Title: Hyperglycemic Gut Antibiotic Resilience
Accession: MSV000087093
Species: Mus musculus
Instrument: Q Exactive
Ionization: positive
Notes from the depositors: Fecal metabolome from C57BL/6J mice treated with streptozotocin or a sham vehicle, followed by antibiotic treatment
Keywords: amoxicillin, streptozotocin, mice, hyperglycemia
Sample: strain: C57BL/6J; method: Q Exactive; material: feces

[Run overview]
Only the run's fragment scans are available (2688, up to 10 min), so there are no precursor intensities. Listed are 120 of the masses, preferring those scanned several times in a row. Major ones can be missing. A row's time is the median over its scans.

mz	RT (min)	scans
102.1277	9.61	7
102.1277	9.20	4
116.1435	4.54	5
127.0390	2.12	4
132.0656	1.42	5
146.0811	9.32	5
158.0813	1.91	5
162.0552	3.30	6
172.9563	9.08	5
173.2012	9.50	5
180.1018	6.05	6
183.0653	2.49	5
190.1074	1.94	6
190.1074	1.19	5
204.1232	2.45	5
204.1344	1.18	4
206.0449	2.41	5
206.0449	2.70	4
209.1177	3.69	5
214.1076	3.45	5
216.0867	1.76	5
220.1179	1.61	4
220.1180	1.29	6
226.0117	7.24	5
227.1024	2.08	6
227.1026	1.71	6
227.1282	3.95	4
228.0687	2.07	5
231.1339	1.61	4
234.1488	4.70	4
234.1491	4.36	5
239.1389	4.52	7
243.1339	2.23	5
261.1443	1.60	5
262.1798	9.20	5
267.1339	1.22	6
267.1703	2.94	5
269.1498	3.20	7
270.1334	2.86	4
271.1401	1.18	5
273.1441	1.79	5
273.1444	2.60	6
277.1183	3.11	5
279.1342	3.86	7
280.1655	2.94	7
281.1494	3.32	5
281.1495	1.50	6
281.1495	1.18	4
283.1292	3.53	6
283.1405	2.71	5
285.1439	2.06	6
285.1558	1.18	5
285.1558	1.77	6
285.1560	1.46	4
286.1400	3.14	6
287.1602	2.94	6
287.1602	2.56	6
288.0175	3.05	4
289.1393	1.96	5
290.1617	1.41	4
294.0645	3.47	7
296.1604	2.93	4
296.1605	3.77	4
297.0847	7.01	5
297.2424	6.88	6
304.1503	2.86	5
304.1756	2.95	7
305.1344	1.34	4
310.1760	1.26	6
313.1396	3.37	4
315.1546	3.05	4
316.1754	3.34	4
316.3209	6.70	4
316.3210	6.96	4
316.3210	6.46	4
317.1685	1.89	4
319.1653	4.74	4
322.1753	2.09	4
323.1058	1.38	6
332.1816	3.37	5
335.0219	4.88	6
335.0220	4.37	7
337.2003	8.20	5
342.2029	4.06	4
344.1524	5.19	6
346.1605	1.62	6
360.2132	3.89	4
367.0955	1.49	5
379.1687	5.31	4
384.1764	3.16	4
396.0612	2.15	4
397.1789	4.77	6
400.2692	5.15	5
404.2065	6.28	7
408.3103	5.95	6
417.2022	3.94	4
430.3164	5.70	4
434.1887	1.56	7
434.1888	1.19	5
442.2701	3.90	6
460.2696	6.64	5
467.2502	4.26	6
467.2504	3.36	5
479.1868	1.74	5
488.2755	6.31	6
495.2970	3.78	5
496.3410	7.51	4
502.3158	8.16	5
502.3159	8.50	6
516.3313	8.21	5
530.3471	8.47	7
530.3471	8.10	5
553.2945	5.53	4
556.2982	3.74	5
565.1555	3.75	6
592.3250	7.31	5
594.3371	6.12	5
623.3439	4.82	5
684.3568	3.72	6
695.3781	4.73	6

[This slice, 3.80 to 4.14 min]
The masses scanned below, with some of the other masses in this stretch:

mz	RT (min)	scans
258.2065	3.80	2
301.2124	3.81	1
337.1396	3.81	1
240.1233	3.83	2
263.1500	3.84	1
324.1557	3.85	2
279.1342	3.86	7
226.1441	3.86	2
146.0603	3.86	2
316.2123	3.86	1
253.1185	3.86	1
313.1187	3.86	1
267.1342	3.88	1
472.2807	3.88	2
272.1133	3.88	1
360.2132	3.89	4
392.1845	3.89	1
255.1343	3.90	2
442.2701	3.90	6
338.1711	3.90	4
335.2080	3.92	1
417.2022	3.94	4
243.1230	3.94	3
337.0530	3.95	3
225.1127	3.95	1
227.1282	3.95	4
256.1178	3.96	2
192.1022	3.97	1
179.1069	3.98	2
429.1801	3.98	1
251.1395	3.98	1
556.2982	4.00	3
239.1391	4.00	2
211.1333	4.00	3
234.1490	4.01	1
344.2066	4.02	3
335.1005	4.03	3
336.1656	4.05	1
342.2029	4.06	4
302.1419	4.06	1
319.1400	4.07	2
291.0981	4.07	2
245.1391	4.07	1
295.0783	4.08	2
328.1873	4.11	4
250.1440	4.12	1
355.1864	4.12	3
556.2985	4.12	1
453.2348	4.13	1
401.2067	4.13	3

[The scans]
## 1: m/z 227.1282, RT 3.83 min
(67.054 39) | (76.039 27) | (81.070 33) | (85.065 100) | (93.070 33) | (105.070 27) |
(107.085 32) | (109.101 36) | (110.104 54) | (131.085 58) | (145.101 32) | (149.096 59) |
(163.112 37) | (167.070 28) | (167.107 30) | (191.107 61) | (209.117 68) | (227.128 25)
Mass differences fit H2O to 209.117, 2 H2O to 191.107, CH2O2 + H2O to 163.112, C6H10O4 to 81.070. By mass alone: 163.112 C11H15O+, 149.096 C10H13O+, 109.101 C8H13+, 85.065 C5H9O+, 67.054 C5H7+.

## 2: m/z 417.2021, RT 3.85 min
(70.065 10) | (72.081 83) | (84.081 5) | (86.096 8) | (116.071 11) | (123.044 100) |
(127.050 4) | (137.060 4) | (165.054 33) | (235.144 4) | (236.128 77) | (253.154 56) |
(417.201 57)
C22H29N2O6+; most likely C22H28N2O6 as [M+H]+. No structure assigned. Class: Phenols.
Ranked candidates for C22H28N2O6 [M+H]+:
  O=C(CCc1ccc(O)c(O)c1)NCCCCNC(=O)CCc1ccc(O)c(O)c1 (in silico), p=20%
  O=C(CCc1ccc(O)cc1O)NCCCCNC(=O)CCc1ccc(O)cc1O, p=4%
  none of these, p=76%

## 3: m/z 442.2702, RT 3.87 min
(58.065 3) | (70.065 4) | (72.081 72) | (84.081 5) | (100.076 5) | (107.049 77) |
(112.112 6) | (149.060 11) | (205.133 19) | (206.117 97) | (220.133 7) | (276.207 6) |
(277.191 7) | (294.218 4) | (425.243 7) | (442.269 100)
C25H36N3O4+; most likely C25H35N3O4 as [M+H]+. No structure assigned. Class: Phenols.
Ranked candidates for C25H35N3O4 [M+H]+:
  NCCCCN(CCCNC(=O)CCc1ccc(O)cc1)C(=O)CCc1ccc(O)cc1 (in silico), p=17%
  O=C(CCc1ccc(O)cc1)NCCCCNCCCNC(=O)CCc1ccc(O)cc1 (in silico), p=3%
  none of these, p=80%

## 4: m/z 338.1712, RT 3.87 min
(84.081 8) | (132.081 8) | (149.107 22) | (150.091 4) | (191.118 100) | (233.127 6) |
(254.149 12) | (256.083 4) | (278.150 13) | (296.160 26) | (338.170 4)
The ion is C16H24N3O5+. Class: Carboxylic acids and derivatives.

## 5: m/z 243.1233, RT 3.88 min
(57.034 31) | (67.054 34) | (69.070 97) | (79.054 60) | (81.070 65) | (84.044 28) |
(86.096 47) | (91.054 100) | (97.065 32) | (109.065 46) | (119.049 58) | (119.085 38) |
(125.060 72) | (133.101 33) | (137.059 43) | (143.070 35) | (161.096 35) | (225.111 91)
Mass differences fit C6H10O4 to 97.065, C6H10O5 to 81.070. By mass alone: 125.060 C7H9O2+, 91.054 C7H7+, 81.070 C6H9+, 79.054 C6H7+, 69.070 C5H9+. Commonly read as 91.054 (benzyl or tropylium), though other structures fit.

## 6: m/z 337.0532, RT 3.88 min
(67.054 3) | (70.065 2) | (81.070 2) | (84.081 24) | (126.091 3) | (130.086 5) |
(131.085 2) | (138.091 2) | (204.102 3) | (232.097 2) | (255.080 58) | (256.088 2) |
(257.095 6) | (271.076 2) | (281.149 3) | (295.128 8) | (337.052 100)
Mass differences fit SO3 to 257.095. By mass alone: 130.086 C6H12NO2+, 126.091 C7H12NO+, 84.081 C5H10N+. Commonly read as 84.081 (lysine or pipecolate immonium), though other structures fit.

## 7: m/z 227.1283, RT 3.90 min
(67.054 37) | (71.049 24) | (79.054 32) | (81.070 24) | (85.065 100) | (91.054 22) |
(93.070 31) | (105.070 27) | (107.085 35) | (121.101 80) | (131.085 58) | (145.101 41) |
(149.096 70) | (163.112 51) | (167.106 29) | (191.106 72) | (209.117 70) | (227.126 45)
Mass differences fit H2O to 209.117, 2 H2O to 191.106, C2H4O2 to 167.106, CH2O2 + H2O to 163.112. By mass alone: 163.112 C11H15O+, 149.096 C10H13O+, 121.101 C9H13+, 85.065 C5H9O+, 67.054 C5H7+.

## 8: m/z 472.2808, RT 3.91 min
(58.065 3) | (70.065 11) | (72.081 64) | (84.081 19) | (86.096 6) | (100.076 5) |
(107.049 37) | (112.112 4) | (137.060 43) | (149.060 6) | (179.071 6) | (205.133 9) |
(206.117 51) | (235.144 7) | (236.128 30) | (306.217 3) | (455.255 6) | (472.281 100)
C26H38N3O5+; most likely C26H37N3O5 as [M+H]+. No structure assigned. Class: Phenols.
Ranked candidates for C26H37N3O5 [M+H]+:
  COc1cc(CCC(=O)NCCCN(CCCCN)C(=O)CCc2ccc(O)cc2)ccc1O (in silico), p=12%
  COc1cc(CCC(=O)N(CCCCN)CCCNC(=O)CCc2ccc(O)cc2)ccc1O (in silico), p=5%
  none of these, p=83%

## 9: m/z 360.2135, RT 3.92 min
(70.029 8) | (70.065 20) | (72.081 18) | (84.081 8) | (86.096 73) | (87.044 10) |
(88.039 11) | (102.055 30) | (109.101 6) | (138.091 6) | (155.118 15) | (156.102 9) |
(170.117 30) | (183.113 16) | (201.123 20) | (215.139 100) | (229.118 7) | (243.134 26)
C16H30N3O6+; most likely C16H29N3O6 as [M+H]+. No structure assigned.

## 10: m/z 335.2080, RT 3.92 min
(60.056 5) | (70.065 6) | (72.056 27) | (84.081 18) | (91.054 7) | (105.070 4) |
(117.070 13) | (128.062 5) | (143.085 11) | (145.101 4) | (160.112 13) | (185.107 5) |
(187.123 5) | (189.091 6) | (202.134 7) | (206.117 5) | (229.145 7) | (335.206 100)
C17H27N4O3+; most likely C17H26N4O3 as [M+H]+. No structure assigned.

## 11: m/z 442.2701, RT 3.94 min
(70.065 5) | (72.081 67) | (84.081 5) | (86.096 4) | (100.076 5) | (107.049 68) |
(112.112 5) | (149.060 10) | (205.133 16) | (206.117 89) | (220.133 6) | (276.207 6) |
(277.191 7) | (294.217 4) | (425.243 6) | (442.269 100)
Fragment formulas: 277.191 C16H25N2O2+, 206.117 C12H16NO2+, 205.133 C12H17N2O+, 149.060 C9H9O2+, 107.049 C7H7O+, 72.081 C4H10N+. C25H36N3O4+; most likely C25H35N3O4 as [M+H]+. No structure assigned. Class: Phenols.
Ranked candidates for C25H35N3O4 [M+H]+:
  NCCCCN(CCCNC(=O)CCc1ccc(O)cc1)C(=O)CCc1ccc(O)cc1 (in silico), p=17%
  O=C(CCc1ccc(O)cc1)NCCCCNCCCNC(=O)CCc1ccc(O)cc1 (in silico), p=3%
  none of these, p=80%

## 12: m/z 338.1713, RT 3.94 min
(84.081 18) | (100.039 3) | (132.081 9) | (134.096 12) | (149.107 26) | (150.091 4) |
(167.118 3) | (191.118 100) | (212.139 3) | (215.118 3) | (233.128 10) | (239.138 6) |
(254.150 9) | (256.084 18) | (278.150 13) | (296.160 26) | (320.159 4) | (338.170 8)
The ion is C16H24N3O5+. Class: Carboxylic acids and derivatives.

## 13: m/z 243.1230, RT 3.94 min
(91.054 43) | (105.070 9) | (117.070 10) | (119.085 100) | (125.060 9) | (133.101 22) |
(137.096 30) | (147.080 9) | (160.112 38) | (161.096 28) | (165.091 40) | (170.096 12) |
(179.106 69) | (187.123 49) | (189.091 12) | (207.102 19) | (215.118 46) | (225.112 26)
Assigned product ions: 179.106 C11H15O2+, 165.091 C10H13O2+, 119.085 C9H11+, 91.054 C7H7+. Ion formula probably C12H19O5+.

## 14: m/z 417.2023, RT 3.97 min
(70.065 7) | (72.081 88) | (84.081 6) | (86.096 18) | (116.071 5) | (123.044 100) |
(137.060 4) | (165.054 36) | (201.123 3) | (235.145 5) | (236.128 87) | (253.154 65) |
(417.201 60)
C22H29N2O6+; most likely C22H28N2O6 as [M+H]+. No structure assigned. Class: Phenols.
Ranked candidates for C22H28N2O6 [M+H]+:
  O=C(CCc1ccc(O)c(O)c1)NCCCCNC(=O)CCc1ccc(O)c(O)c1 (in silico), p=20%
  O=C(CCc1ccc(O)cc1O)NCCCCNC(=O)CCc1ccc(O)cc1O, p=4%
  none of these, p=76%

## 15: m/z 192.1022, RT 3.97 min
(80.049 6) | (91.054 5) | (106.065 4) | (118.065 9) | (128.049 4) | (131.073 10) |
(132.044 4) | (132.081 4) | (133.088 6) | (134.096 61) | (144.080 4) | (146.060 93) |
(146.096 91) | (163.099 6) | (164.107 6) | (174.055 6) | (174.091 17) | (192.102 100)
The ion is C11H14NO2+.

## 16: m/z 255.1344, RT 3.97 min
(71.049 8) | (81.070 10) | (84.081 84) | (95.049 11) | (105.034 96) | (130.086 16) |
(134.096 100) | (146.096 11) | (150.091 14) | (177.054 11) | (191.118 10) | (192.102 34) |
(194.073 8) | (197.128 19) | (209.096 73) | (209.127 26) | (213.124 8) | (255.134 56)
The ion is C12H19N2O4+. Class: Carboxylic acids and derivatives.

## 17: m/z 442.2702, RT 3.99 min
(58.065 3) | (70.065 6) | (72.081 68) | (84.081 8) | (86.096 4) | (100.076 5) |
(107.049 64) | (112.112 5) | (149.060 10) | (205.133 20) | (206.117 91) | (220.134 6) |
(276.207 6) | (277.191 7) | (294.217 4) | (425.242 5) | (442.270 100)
C25H36N3O4+; most likely C25H35N3O4 as [M+H]+. No structure assigned. Class: Phenols.
Ranked candidates for C25H35N3O4 [M+H]+:
  NCCCCN(CCCNC(=O)CCc1ccc(O)cc1)C(=O)CCc1ccc(O)cc1 (in silico), p=17%
  O=C(CCc1ccc(O)cc1)NCCCCNCCCNC(=O)CCc1ccc(O)cc1 (in silico), p=3%
  none of these, p=80%

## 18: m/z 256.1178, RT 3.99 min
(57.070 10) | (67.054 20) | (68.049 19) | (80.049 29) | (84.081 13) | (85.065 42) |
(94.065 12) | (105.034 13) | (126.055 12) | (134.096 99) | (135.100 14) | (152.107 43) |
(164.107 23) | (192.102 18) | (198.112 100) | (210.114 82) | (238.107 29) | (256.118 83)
C12H18NO5+; most likely C12H17NO5 as [M+H]+. No structure assigned.

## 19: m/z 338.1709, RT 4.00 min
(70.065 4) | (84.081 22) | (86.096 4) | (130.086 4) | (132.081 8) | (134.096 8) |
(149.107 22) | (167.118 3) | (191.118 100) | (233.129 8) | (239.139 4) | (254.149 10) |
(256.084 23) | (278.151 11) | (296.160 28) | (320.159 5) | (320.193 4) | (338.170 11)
The ion is C16H24N3O5+. Class: Carboxylic acids and derivatives.

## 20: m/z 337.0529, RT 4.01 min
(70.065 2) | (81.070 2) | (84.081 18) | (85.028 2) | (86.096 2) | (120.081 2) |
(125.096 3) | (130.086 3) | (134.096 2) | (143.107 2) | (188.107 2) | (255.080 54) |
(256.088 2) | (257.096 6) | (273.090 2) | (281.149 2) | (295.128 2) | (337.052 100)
Mass differences fit SO3 to 257.096. By mass alone: 130.086 C6H12NO2+, 125.096 C8H13O+, 84.081 C5H10N+. Commonly read as 84.081 (lysine or pipecolate immonium), though other structures fit.

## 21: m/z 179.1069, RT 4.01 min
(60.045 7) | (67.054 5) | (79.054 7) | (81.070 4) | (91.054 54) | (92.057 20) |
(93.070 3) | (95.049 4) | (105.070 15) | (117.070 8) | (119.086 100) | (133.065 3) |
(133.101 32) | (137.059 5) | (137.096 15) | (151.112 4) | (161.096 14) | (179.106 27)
The ion is C11H15O2+.

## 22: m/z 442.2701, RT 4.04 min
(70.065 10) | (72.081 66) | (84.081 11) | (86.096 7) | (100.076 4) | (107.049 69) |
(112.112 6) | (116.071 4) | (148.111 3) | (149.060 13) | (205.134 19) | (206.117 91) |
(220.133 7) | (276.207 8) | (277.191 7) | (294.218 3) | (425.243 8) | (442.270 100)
C25H36N3O4+; most likely C25H35N3O4 as [M+H]+. No structure assigned. Class: Phenols.
Ranked candidates for C25H35N3O4 [M+H]+:
  NCCCCN(CCCNC(=O)CCc1ccc(O)cc1)C(=O)CCc1ccc(O)cc1 (in silico), p=17%
  O=C(CCc1ccc(O)cc1)NCCCCNCCCNC(=O)CCc1ccc(O)cc1 (in silico), p=3%
  none of these, p=80%

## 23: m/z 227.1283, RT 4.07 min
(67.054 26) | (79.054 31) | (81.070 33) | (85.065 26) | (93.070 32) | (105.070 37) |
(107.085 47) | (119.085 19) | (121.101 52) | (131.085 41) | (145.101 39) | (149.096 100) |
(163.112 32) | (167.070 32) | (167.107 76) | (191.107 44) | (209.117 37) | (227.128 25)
C12H19O4+; most likely C12H18O4 as [M+H]+. No structure assigned.

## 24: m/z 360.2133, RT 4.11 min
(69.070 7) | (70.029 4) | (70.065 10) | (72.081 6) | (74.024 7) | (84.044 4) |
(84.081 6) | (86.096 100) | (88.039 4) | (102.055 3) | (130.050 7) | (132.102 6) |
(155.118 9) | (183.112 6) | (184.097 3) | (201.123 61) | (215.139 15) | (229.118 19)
Assigned product ions: 229.118 C10H17N2O4+, 215.139 C10H19N2O3+, 201.123 C9H17N2O3+, 86.096 C5H12N+. C16H30N3O6+; most likely C16H29N3O6 as [M+H]+. No structure assigned.

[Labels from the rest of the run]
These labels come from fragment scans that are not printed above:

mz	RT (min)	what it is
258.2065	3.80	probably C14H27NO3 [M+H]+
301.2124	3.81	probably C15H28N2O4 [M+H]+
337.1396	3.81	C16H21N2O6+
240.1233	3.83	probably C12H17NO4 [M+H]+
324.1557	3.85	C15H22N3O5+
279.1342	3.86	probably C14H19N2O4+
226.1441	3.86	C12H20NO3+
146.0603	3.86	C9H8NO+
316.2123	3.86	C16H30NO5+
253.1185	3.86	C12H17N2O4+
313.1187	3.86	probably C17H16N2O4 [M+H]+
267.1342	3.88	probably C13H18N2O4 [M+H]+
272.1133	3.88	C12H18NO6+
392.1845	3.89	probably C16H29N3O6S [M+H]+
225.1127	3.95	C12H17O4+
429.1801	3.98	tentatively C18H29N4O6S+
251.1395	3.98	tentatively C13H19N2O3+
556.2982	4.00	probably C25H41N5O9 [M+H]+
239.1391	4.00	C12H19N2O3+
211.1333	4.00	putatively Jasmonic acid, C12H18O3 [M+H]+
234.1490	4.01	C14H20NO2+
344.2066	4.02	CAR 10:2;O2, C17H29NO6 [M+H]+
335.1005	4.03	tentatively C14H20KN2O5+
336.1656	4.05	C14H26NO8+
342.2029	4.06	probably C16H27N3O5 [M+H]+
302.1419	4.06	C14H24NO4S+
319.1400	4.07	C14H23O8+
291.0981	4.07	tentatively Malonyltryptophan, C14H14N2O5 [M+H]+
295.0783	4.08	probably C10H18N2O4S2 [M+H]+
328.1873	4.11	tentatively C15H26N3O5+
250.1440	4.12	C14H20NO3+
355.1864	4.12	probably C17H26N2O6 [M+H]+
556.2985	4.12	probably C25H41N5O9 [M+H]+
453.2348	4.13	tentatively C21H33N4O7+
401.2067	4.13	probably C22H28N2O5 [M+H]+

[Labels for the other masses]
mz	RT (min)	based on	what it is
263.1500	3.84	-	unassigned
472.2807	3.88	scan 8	probably C26H37N3O5 [M+H]+
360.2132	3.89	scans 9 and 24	probably C16H29N3O6 [M+H]+
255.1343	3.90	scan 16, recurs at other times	C12H19N2O4+ (perhaps background, or a peak's tail)
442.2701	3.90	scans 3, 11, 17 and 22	probably C25H35N3O4 [M+H]+
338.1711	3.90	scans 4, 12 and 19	C16H24N3O5+
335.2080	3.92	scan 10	probably C17H26N4O3 [M+H]+
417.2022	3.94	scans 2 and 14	probably C22H28N2O6 [M+H]+
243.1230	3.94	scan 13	tentatively C12H19O5+
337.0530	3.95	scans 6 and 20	unassigned
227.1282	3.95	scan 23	probably C12H18O4 [M+H]+
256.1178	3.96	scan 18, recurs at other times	probably C12H17NO5 [M+H]+ (perhaps background, or a peak's tail)
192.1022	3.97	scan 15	C11H14NO2+
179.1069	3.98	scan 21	C11H15O2+
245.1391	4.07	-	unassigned